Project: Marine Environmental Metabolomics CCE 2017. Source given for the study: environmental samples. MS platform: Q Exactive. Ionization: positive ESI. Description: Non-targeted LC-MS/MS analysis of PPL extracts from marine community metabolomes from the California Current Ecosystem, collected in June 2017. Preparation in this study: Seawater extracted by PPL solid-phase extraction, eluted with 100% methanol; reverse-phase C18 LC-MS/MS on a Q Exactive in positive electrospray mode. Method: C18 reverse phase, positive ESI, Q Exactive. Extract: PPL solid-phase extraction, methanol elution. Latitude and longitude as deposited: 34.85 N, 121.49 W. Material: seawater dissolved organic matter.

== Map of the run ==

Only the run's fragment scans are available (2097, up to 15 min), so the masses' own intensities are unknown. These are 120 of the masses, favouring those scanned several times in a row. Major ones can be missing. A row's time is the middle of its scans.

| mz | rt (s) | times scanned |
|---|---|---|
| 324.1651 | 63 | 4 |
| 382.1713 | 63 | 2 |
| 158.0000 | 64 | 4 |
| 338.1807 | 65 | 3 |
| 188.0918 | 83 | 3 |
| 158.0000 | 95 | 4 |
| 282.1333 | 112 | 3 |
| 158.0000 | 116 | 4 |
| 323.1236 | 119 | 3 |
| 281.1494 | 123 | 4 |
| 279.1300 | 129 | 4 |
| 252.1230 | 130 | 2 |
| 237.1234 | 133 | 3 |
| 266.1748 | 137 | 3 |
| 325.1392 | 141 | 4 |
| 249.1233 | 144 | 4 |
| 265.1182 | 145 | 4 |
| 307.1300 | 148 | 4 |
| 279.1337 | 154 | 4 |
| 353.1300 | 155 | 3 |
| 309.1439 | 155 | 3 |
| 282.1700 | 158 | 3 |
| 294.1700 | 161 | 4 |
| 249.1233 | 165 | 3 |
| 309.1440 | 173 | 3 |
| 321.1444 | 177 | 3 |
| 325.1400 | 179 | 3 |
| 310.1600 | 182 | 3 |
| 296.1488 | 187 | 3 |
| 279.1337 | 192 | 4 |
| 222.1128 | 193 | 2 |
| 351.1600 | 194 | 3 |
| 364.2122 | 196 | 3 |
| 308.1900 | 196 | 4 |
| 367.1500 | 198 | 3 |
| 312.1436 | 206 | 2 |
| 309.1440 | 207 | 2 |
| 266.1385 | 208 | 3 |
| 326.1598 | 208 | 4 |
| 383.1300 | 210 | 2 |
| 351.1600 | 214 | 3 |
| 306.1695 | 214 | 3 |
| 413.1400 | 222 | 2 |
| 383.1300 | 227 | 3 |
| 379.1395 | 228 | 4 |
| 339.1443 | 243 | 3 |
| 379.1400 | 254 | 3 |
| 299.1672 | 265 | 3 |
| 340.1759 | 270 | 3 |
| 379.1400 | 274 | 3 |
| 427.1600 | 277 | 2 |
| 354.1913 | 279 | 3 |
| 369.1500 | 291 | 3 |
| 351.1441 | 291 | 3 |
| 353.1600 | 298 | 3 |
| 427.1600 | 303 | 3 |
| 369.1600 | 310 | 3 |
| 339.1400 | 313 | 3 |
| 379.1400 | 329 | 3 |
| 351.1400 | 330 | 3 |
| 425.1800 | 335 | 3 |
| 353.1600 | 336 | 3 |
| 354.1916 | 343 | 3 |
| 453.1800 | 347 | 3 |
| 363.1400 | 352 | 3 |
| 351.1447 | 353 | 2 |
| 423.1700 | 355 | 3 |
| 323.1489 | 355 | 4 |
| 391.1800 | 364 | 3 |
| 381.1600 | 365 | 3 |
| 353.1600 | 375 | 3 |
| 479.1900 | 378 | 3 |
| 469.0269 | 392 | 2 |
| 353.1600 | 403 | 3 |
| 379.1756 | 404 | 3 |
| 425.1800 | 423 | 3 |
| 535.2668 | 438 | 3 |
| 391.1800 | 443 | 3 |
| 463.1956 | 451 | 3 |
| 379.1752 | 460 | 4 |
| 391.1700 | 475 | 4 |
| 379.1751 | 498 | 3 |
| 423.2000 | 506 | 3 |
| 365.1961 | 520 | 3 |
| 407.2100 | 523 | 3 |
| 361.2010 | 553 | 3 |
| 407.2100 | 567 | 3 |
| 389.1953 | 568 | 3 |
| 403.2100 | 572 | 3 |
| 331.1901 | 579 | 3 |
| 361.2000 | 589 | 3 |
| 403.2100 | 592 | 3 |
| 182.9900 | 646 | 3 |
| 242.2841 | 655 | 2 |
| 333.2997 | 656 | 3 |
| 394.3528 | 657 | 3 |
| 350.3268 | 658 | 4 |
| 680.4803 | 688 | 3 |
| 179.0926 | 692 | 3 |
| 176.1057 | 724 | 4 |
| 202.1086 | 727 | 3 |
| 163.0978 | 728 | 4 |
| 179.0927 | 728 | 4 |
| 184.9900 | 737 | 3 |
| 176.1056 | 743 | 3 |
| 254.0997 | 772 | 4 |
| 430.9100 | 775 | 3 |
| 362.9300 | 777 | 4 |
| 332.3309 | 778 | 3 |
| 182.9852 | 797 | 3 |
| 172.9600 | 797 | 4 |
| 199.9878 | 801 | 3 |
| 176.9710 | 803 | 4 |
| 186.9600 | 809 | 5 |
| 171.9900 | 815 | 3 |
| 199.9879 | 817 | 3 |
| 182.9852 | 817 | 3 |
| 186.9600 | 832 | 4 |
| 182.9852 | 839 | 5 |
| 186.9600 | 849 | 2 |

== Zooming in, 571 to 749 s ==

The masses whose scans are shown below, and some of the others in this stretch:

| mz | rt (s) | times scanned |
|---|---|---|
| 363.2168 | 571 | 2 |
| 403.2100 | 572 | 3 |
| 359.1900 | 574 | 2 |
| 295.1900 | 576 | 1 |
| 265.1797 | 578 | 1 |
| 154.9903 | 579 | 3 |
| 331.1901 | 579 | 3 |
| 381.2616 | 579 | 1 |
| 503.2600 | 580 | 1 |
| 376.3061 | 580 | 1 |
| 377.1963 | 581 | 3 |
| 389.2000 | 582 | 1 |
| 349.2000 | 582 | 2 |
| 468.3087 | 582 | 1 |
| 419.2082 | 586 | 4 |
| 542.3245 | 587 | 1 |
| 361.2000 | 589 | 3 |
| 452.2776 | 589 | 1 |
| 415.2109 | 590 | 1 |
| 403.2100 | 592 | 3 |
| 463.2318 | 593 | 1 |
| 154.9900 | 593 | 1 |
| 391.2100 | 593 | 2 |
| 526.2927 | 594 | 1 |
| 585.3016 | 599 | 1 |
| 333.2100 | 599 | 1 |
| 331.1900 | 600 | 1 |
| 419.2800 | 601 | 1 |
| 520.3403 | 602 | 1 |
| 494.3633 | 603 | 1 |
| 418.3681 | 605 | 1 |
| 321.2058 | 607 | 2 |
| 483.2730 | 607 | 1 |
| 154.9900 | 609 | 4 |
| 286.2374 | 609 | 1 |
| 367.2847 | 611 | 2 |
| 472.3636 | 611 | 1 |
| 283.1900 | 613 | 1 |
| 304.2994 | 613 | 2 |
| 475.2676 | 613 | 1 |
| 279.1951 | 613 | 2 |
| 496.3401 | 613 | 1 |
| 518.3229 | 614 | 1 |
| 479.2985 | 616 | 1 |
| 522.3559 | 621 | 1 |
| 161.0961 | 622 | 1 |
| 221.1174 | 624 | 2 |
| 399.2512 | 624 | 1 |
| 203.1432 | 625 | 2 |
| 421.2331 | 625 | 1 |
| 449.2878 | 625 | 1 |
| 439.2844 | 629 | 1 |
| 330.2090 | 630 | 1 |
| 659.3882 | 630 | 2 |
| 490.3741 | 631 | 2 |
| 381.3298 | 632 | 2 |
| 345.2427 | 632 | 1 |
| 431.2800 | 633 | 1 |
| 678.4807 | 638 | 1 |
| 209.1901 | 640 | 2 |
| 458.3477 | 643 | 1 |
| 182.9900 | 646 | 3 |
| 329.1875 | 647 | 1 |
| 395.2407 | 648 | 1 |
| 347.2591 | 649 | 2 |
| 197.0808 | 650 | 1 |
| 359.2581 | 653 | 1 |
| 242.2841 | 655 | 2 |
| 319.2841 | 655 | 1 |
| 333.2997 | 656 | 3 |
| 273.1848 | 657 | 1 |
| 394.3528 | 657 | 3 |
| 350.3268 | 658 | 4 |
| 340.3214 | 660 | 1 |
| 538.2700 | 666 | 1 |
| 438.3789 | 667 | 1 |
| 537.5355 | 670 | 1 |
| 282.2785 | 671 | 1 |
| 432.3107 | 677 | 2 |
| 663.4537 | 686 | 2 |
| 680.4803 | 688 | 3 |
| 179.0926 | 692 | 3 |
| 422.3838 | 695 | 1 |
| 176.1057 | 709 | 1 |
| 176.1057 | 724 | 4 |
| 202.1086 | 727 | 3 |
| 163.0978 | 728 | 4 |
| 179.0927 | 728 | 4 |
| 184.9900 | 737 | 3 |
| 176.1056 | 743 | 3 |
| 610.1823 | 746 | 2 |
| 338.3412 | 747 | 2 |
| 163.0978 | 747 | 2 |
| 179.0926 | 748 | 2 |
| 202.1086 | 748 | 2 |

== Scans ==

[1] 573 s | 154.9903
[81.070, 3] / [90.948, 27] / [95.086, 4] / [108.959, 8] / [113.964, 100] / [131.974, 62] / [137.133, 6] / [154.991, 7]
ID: Probably not a sample metabolite as such: iron adduct ion, FeC4H7N2O+. Estimated probability 0.92.

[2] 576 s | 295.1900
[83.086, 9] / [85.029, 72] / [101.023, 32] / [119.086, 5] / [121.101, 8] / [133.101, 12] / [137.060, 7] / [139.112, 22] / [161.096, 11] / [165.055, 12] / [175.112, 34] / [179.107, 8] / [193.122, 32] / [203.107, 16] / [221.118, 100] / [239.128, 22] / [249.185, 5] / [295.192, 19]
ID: [M+H]+ of C17H26O4. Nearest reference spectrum 6-Gingerol, CCCCCC(O)CC(=O)CCc1ccc(O)c(OC)c1; the fit is partial, so an isomer is as likely. Compound class: Benzenoids / Phenols.
Peak assignments: 85.029 C4H5O2+; 101.023 C4H5O3+; 121.101 C9H13+; 139.112 C9H15O+; 165.055 C9H9O3+; 175.112 C12H15O+; 179.107 C11H15O2+; 193.122 C12H17O2+; 221.118 C13H17O3+; 239.128 C13H19O4+; 295.192 C17H27O4+ precursor

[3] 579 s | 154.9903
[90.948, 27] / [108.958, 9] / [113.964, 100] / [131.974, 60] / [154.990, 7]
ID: Probably not a sample metabolite as such: iron adduct ion, FeC4H7N2O+. Estimated probability 0.92.

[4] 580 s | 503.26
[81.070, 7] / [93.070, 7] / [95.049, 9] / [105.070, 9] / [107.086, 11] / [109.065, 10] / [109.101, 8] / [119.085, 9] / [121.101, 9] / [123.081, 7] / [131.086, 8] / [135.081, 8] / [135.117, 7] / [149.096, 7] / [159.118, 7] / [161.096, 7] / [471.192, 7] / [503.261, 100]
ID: Small ions: 159.118 C12H15+, 149.096 C10H13O+, 135.117 C10H15+, 135.081 C9H11O+, 131.086 C10H11+, 123.081 C8H11O+, 121.101 C9H13+, 119.085 C9H11+, 109.101 C8H13+, 109.065 C7H9O+, 107.086 C8H11+, 105.070 C8H9+, 95.049 C6H7O+, 93.070 C7H9+, 81.070 C6H9+.

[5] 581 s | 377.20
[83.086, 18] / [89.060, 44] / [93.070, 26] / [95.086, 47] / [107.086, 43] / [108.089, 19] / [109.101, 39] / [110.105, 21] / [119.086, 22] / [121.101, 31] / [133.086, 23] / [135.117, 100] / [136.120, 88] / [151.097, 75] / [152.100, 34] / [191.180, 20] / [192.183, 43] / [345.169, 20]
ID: Small ions: 151.097 C6H15O4+, 135.117 C10H15+, 121.101 C9H13+, 119.086 C9H11+, 109.101 C8H13+, 107.086 C8H11+, 95.086 C7H11+, 93.070 C7H9+, 89.060 C4H9O2+, 83.086 C6H11+. Often a marker: 89.060 (polyethylene glycol unit); isomers are possible.

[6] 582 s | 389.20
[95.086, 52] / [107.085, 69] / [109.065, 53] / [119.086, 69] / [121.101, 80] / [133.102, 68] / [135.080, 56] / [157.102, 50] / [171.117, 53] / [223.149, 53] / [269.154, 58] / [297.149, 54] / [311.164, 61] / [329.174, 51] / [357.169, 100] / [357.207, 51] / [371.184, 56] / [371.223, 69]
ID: Probably not a sample metabolite as such: calcium adduct ion, CaC18H36NO3Cl+. Estimated probability 0.50.

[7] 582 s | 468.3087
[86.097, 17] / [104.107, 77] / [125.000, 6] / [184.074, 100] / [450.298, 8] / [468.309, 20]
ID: [M+H]+ of LPC 14:0, C22H46NO7P (rule-based lipid annotation).
Peak assignments: 86.097 C5H12N+; 104.107 C5H14NO+; 125.000 C2H6O4P+; 184.074 C5H15NO4P+; 450.298 C22H45NO6P+; 468.309 C22H47NO7P+ precursor

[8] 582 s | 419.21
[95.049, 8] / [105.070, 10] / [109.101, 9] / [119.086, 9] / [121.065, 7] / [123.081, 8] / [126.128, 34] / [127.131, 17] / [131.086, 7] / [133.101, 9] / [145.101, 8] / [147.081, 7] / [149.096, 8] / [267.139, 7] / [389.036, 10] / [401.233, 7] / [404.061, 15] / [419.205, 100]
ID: Small ions: 149.096 C10H13O+, 131.086 C10H11+, 126.128 C8H16N+, 123.081 C8H11O+, 121.065 C8H9O+, 119.086 C9H11+, 109.101 C8H13+, 105.070 C8H9+, 95.049 C6H7O+.

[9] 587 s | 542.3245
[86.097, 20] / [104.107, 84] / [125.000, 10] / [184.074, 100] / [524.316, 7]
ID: lysophosphatidylcholine; LPC 20:5; C28H48NO7P; [M+H]+.
Peak assignments: 86.097 C5H12N+; 104.107 C5H14NO+; 125.000 C2H6O4P+; 184.074 C5H15NO4P+; 524.316 C28H47NO6P+

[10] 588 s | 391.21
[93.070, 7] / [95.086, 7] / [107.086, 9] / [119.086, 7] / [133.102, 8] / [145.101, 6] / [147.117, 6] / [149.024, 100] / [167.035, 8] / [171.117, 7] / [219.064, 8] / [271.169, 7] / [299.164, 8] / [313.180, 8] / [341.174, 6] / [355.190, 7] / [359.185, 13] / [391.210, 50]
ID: Small ions: 147.117 C11H15+, 119.086 C9H11+, 107.086 C8H11+, 95.086 C7H11+, 93.070 C7H9+.

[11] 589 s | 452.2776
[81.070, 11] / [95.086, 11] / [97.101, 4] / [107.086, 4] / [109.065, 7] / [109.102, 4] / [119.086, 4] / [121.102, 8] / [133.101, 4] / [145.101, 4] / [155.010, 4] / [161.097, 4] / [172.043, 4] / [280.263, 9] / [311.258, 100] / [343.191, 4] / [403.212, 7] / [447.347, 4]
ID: Fragments are those of a lysophosphatidylethanolamine. Mass fits LPE 16:1, C21H42NO7P, as [M+H]+.
Peak assignments: 81.070 C6H9+; 95.086 C7H11+; 107.086 C8H11+; 109.065 C7H9O+; 109.102 C8H13+; 119.086 C9H11+; 121.102 C9H13+; 155.010 C3H8O5P+; 161.097 C11H13O+; 280.263 C18H34NO+; 311.258 C19H35O3+

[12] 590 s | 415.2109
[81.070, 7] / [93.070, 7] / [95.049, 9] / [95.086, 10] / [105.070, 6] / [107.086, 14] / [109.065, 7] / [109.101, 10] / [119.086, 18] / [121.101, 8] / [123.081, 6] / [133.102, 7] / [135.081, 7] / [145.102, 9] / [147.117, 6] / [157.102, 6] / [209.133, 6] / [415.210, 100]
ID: Small ions: 147.117 C11H15+, 135.081 C9H11O+, 123.081 C8H11O+, 121.101 C9H13+, 119.086 C9H11+, 109.101 C8H13+, 109.065 C7H9O+, 107.086 C8H11+, 105.070 C8H9+, 95.086 C7H11+, 95.049 C6H7O+, 93.070 C7H9+, 81.070 C6H9+.

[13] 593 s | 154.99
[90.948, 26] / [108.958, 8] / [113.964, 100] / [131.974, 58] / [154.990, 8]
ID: Probably not a sample metabolite as such: iron adduct ion, FeC4H7N2O+. Estimated probability 0.92.

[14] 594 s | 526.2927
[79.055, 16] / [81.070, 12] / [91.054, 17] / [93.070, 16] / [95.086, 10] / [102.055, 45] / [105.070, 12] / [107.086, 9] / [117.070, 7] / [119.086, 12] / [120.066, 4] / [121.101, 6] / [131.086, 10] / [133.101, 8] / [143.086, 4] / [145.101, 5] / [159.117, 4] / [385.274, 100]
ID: [M+H]+ of LPE 22:6, C27H44NO7P (rule-based lipid annotation).
Peak assignments: 79.055 C6H7+; 81.070 C6H9+; 91.054 C7H7+; 93.070 C7H9+; 95.086 C7H11+; 102.055 C4H8NO2+; 105.070 C8H9+; 107.086 C8H11+; 117.070 C9H9+; 119.086 C9H11+; 120.066 C4H10NO3+; 121.101 C9H13+; 131.086 C10H11+; 143.086 C11H11+; 159.117 C12H15+; 385.274 C25H37O3+

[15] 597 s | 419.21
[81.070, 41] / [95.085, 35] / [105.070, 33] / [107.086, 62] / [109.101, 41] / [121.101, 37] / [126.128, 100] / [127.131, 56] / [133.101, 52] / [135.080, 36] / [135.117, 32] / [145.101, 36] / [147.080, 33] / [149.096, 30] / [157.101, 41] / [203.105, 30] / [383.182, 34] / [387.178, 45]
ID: Small ions: 135.117 C10H15+, 126.128 C8H16N+, 121.101 C9H13+, 109.101 C8H13+, 107.086 C8H11+, 105.070 C8H9+, 95.085 C7H11+, 81.070 C6H9+.

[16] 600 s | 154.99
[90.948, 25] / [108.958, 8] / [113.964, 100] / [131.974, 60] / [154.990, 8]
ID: Probably not a sample metabolite as such: iron adduct ion, FeC4H7N2O+. Estimated probability 0.92.

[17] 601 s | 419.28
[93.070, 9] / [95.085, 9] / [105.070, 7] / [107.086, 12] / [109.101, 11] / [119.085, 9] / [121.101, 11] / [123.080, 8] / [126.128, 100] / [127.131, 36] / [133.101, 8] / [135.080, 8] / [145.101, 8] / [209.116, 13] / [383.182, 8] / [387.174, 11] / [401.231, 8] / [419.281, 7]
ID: Small ions: 126.128 C8H16N+, 121.101 C9H13+, 119.085 C9H11+, 109.101 C8H13+, 107.086 C8H11+, 105.070 C8H9+, 95.085 C7H11+, 93.070 C7H9+.

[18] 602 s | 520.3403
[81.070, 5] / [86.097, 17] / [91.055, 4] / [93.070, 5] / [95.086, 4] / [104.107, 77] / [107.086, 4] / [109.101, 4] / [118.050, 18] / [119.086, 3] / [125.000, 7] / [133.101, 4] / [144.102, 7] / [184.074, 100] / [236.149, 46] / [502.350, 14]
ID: Lipid: LPC 18:2 (C26H50NO7P, [M+H]+).
Peak assignments: 81.070 C6H9+; 86.097 C5H12N+; 93.070 C7H9+; 104.107 C5H14NO+; 118.050 C4H8NO3+; 125.000 C2H6O4P+; 144.102 C7H14NO2+; 184.074 C5H15NO4P+

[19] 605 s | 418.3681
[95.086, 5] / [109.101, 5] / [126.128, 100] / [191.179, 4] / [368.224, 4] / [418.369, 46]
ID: Small ions: 126.128 C8H16N+, 109.101 C8H13+.

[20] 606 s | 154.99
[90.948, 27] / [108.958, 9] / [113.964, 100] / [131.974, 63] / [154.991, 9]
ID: Probably not a sample metabolite as such: iron adduct ion, FeC4H7N2O+. Estimated probability 0.92.

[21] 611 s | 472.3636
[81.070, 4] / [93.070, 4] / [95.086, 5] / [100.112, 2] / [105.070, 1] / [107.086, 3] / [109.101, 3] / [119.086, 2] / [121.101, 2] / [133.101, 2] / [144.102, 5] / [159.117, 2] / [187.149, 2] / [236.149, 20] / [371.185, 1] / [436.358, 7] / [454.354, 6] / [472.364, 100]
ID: LDGTS 16:1, C26H49NO6, [M+H]+; lyso-DGTS or lyso-DGTA betaine lipid by its class-specific fragments.
Peak assignments: 81.070 C6H9+; 93.070 C7H9+; 95.086 C7H11+; 100.112 C6H14N+; 105.070 C8H9+; 107.086 C8H11+; 109.101 C8H13+; 119.086 C9H11+; 121.101 C9H13+; 144.102 C7H14NO2+; 159.117 C12H15+; 187.149 C14H19+; 236.149 C10H22NO5+; 454.354 C26H48NO5+; 472.364 C26H50NO6+ precursor

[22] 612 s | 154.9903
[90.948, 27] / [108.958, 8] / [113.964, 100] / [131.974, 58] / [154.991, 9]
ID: Probably not a sample metabolite as such: iron adduct ion, FeC4H7N2O+. Estimated probability 0.92.

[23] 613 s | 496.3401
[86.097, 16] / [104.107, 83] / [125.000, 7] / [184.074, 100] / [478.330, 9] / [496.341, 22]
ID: lysophosphatidylcholine; LPC 16:0; C24H50NO7P; [M+H]+.
Peak assignments: 86.097 C5H12N+; 104.107 C5H14NO+; 125.000 C2H6O4P+; 184.074 C5H15NO4P+; 478.330 C24H49NO6P+; 496.341 C24H51NO7P+ precursor

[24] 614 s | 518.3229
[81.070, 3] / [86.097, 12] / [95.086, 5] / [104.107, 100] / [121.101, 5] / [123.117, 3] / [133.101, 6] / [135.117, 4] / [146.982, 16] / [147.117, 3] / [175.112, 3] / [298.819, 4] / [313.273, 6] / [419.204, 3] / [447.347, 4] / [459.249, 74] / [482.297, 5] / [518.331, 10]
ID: Appears at about the same time as scan 23, and together they fit one molecule, C24H50NO7P, as [M+H]+ there and [M+Na]+ here. Level 3: C24H50NO7P | [M+Na]+ | LPC 16:0 or isomer. Class: lysophosphatidylcholine.
Peak assignments: 81.070 C6H9+; 86.097 C5H12N+; 95.086 C7H11+; 104.107 C5H14NO+; 146.982 C2H5NaO4P+; 313.273 C19H37O3+; 459.249 C21H41NaO7P+

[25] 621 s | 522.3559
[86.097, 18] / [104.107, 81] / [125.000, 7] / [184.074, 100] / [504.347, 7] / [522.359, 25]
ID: Fragments are those of a lysophosphatidylcholine. Mass fits LPC 18:1, C26H52NO7P, as [M+H]+.
Peak assignments: 86.097 C5H12N+; 104.107 C5H14NO+; 125.000 C2H6O4P+; 184.074 C5H15NO4P+; 504.347 C26H51NO6P+; 522.359 C26H53NO7P+ precursor

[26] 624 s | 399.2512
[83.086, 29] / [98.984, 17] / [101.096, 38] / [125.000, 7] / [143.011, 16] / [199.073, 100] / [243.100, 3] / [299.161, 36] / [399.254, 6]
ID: [M+H]+ of Tri(butoxyethyl)phosphate (C18H39O7P); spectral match. CCCCOCCOP(=O)(OCCOCCCC)OCCOCCCC.
Peak assignments: 83.086 C6H11+; 98.984 H4O4P+; 101.096 C6H13O+ (piece *CCOCCCC); 125.000 C2H6O4P+; 143.011 C2H8O5P+; 199.073 C6H16O5P+; 243.100 C8H20O6P+; 299.161 C12H28O6P+ (piece *OP(=O)(OCCOCCCC)OCCOCCCC); 399.254 C18H40O7P+ precursor

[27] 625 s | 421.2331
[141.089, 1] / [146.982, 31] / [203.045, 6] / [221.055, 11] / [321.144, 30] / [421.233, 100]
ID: Comes out with scan 26, and together they fit one molecule, C18H39O7P, as [M+H]+ there and [M+Na]+ here. [M+Na]+ of Tri(butoxyethyl)phosphate (C18H39O7P); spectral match. CCCCOCCOP(=O)(OCCOCCCC)OCCOCCCC. Compound class: Organic acids and derivatives / Organic phosphoric acids and derivatives.
Peak assignments: 141.089 C6H14NaO2+; 146.982 C2H5NaO4P+; 203.045 C6H13NaO4P+; 221.055 C6H15NaO5P+; 321.144 C12H27NaO6P+; 421.233 C18H39NaO7P+ precursor

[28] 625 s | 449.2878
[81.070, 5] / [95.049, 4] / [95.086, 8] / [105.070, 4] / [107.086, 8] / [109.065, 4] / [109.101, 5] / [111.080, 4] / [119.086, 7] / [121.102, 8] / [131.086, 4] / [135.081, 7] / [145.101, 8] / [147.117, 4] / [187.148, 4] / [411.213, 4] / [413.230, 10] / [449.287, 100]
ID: Small ions: 147.117 C11H15+, 135.081 C9H11O+, 131.086 C10H11+, 121.102 C9H13+, 119.086 C9H11+, 111.080 C7H11O+, 109.101 C8H13+, 109.065 C7H9O+, 107.086 C8H11+, 105.070 C8H9+, 95.086 C7H11+, 95.049 C6H7O+, 81.070 C6H9+.

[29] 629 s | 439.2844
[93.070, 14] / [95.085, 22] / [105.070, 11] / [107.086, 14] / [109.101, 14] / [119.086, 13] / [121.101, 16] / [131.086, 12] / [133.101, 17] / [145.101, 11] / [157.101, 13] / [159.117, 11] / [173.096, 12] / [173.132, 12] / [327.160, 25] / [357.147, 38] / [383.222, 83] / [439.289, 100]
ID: Small ions: 173.132 C13H17+, 159.117 C12H15+, 131.086 C10H11+, 121.101 C9H13+, 119.086 C9H11+, 109.101 C8H13+, 107.086 C8H11+, 105.070 C8H9+, 95.085 C7H11+, 93.070 C7H9+.

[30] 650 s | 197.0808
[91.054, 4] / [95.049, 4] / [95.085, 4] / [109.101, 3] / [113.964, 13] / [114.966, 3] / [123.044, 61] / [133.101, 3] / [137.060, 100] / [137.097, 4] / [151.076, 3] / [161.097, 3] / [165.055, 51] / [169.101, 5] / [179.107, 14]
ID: Small ions: 123.044 C7H7O2+.

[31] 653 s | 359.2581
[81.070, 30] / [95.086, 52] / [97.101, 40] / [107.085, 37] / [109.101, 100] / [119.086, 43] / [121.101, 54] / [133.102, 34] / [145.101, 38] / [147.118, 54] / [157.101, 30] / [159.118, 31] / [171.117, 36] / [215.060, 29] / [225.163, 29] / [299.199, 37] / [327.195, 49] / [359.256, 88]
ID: Small ions: 147.118 C11H15+, 121.101 C9H13+, 119.086 C9H11+, 109.101 C8H13+, 107.085 C8H11+, 97.101 C7H13+, 95.086 C7H11+, 81.070 C6H9+.

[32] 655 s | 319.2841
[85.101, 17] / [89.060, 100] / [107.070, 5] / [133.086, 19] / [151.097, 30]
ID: C18H38O4, [M+H]+: Triethylene Glycol Monododecyl Ether or an isomer (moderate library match). CCCCCCCCCCCCOCCOCCOCCO The spectrum does not place double bonds or branches.
Peak assignments: 85.101 C6H13+; 107.070 C4H11O3+; 151.097 C6H15O4+

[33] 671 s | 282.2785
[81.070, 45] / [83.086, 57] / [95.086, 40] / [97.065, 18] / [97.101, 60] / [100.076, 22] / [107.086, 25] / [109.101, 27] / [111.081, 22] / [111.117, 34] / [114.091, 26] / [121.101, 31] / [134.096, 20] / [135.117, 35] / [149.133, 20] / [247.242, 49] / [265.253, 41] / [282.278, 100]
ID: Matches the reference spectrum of FA 18:1 amide: C18H35NO, ion [M+H]+.
Peak assignments: 81.070 C6H9+; 83.086 C6H11+; 95.086 C7H11+; 97.065 C6H9O+; 97.101 C7H13+; 100.076 C5H10NO+; 107.086 C8H11+; 109.101 C8H13+; 111.081 C7H11O+; 111.117 C8H15+; 114.091 C6H12NO+; 121.101 C9H13+; 135.117 C10H15+; 149.133 C11H17+; 247.242 C18H31+; 265.253 C18H33O+; 282.278 C18H36NO+ precursor

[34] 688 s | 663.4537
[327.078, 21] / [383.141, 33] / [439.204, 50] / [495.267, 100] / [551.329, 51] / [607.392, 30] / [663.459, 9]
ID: Putatively Tris(2,4-di-tert-butylphenyl)phosphate (C42H63O4P, [M+H]+): CC(C)(C)c1ccc(OP(=O)(Oc2ccc(C(C)(C)C)cc2C(C)(C)C)Oc2ccc(C(C)(C)C)cc2C(C)(C)C)c(C(C)(C)C)c1.
Peak assignments: 383.141 C22H24O4P+; 439.204 C26H32O4P+; 495.267 C30H40O4P+; 551.329 C34H48O4P+; 607.392 C38H56O4P+; 663.459 C42H64O4P+ precursor

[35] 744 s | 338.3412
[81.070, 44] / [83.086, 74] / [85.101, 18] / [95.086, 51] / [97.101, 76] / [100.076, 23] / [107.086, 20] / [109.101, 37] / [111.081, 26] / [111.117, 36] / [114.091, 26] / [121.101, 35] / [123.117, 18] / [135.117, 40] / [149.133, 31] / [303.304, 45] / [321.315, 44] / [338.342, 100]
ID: [M+H]+ of FA 22:1 amide, C22H43NO; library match, given at the level the spectrum supports. (fatty acid amide).
Peak assignments: 81.070 C6H9+; 83.086 C6H11+; 85.101 C6H13+; 95.086 C7H11+; 97.101 C7H13+; 100.076 C5H10NO+; 107.086 C8H11+; 109.101 C8H13+; 111.081 C7H11O+; 111.117 C8H15+; 114.091 C6H12NO+; 121.101 C9H13+; 123.117 C9H15+; 135.117 C10H15+; 149.133 C11H17+; 303.304 C22H39+; 321.315 C22H41O+; 338.342 C22H44NO+ precursor

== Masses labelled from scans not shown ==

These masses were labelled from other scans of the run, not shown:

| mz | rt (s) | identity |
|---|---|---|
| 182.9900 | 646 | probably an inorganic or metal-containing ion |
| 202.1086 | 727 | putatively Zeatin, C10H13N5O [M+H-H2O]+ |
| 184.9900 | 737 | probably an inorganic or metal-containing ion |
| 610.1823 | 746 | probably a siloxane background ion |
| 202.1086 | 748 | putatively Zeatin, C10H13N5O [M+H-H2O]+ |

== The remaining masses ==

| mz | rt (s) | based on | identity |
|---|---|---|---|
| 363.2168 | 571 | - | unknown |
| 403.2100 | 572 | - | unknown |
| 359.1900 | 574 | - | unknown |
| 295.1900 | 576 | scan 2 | tentatively 6-Gingerol or an isomer, C17H26O4 [M+H]+ |
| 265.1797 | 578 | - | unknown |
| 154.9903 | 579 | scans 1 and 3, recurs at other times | probably an iron adduct ion (perhaps background, or a peak's tail) |
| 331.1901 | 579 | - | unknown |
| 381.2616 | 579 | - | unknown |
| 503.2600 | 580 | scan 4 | unknown |
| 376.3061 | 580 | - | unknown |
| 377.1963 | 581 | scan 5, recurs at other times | unknown (perhaps background, or a peak's tail) |
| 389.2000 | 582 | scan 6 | probably a calcium adduct ion |
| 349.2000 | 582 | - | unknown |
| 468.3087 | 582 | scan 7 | LPC 14:0, C22H46NO7P [M+H]+ |
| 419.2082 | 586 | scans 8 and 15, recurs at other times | unknown (perhaps background, or a peak's tail) |
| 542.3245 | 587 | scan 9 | LPC 20:5, C28H48NO7P [M+H]+ |
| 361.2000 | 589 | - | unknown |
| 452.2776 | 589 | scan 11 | LPE 16:1, C21H42NO7P [M+H]+ |
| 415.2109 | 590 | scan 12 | unknown |
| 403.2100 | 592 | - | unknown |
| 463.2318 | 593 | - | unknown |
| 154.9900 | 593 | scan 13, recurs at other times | probably an iron adduct ion (perhaps background, or a peak's tail) |
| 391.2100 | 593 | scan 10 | unknown |
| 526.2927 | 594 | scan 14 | LPE 22:6, C27H44NO7P [M+H]+ |
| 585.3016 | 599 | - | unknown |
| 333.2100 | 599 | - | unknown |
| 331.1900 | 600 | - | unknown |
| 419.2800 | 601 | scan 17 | unknown |
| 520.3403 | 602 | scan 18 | LPC 18:2, C26H50NO7P [M+H]+ |
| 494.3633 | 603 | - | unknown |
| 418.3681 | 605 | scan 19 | unknown |
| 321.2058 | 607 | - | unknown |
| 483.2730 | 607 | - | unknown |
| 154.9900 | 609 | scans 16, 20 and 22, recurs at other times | probably an iron adduct ion (perhaps background, or a peak's tail) |
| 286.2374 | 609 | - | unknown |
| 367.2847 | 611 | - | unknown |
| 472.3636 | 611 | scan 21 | LDGTS 16:1, C26H49NO6 [M+H]+ |
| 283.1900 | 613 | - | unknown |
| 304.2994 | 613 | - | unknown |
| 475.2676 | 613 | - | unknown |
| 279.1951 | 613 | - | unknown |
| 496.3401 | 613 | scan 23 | LPC 16:0, C24H50NO7P [M+H]+ |
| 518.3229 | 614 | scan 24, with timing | probably [M+Na]+ of the molecule that gives 496.3401 (LPC 16:0) |
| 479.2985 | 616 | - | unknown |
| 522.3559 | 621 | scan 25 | LPC 18:1, C26H52NO7P [M+H]+ |
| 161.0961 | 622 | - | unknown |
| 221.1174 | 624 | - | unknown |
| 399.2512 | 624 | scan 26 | putatively Tri(butoxyethyl)phosphate, C18H39O7P [M+H]+, usually a lab contaminant |
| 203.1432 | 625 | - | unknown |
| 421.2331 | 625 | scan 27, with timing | probably [M+Na]+ of the molecule that gives 399.2512 (putatively Tri(butoxyethyl)phosphate), usually a lab contaminant |
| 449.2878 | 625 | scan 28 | unknown |
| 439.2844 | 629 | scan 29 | unknown |
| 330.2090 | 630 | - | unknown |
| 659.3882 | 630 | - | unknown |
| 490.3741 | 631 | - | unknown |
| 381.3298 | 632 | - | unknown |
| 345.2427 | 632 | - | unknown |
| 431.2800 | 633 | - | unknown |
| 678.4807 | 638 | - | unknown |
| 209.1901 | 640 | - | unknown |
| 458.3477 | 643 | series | probably an ethoxylated polymer, one of a series with steps of C2H4O |
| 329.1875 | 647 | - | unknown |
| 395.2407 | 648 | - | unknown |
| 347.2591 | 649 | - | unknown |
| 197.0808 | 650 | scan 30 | unknown |
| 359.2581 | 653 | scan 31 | unknown |
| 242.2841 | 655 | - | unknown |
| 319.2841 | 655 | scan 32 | tentatively Triethylene Glycol Monododecyl Ether or an isomer, C18H38O4 [M+H]+, usually a lab contaminant |
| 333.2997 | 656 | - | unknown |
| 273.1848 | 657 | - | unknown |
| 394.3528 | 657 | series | probably an ethoxylated polymer, one of a series with steps of C2H4O |
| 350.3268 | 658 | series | probably an ethoxylated polymer, one of a series with steps of C2H4O |
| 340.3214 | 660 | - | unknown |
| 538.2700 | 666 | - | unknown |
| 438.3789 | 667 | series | probably an ethoxylated polymer, one of a series with steps of C2H4O |
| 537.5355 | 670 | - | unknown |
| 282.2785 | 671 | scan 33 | putatively FA 18:1 amide, C18H35NO [M+H]+, usually a lab contaminant |
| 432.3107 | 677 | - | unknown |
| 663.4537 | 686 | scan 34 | putatively Tris(2,4-di-tert-butylphenyl)phosphate, C42H63O4P [M+H]+, usually a lab contaminant |
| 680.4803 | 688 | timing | probably [M+NH4]+ of the molecule that gives 663.4537 (putatively Tris(2,4-di-tert-butylphenyl)phosphate), usually a lab contaminant |
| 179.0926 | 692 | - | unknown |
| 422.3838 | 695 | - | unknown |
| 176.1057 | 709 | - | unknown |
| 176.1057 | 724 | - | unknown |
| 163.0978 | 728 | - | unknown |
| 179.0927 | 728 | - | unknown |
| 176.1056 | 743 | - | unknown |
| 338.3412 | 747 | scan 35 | putatively FA 22:1 amide, C22H43NO [M+H]+, usually a lab contaminant |
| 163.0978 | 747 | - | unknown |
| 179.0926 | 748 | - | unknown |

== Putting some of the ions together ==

- At 613 s, 2 masses probably come from one molecule, LPC 16:0 (C24H50NO7P): 496.3401 [M+H]+ and 518.3229 [M+Na]+.
- At 624 s, 2 masses probably come from one molecule, putatively Tri(butoxyethyl)phosphate (C18H39O7P), usually a lab contaminant: 399.2512 [M+H]+ and 421.2331 [M+Na]+.
- At 686 s, 2 masses probably come from one molecule, putatively Tris(2,4-di-tert-butylphenyl)phosphate (C42H63O4P), usually a lab contaminant: 663.4537 [M+H]+ and 680.4803 [M+NH4]+.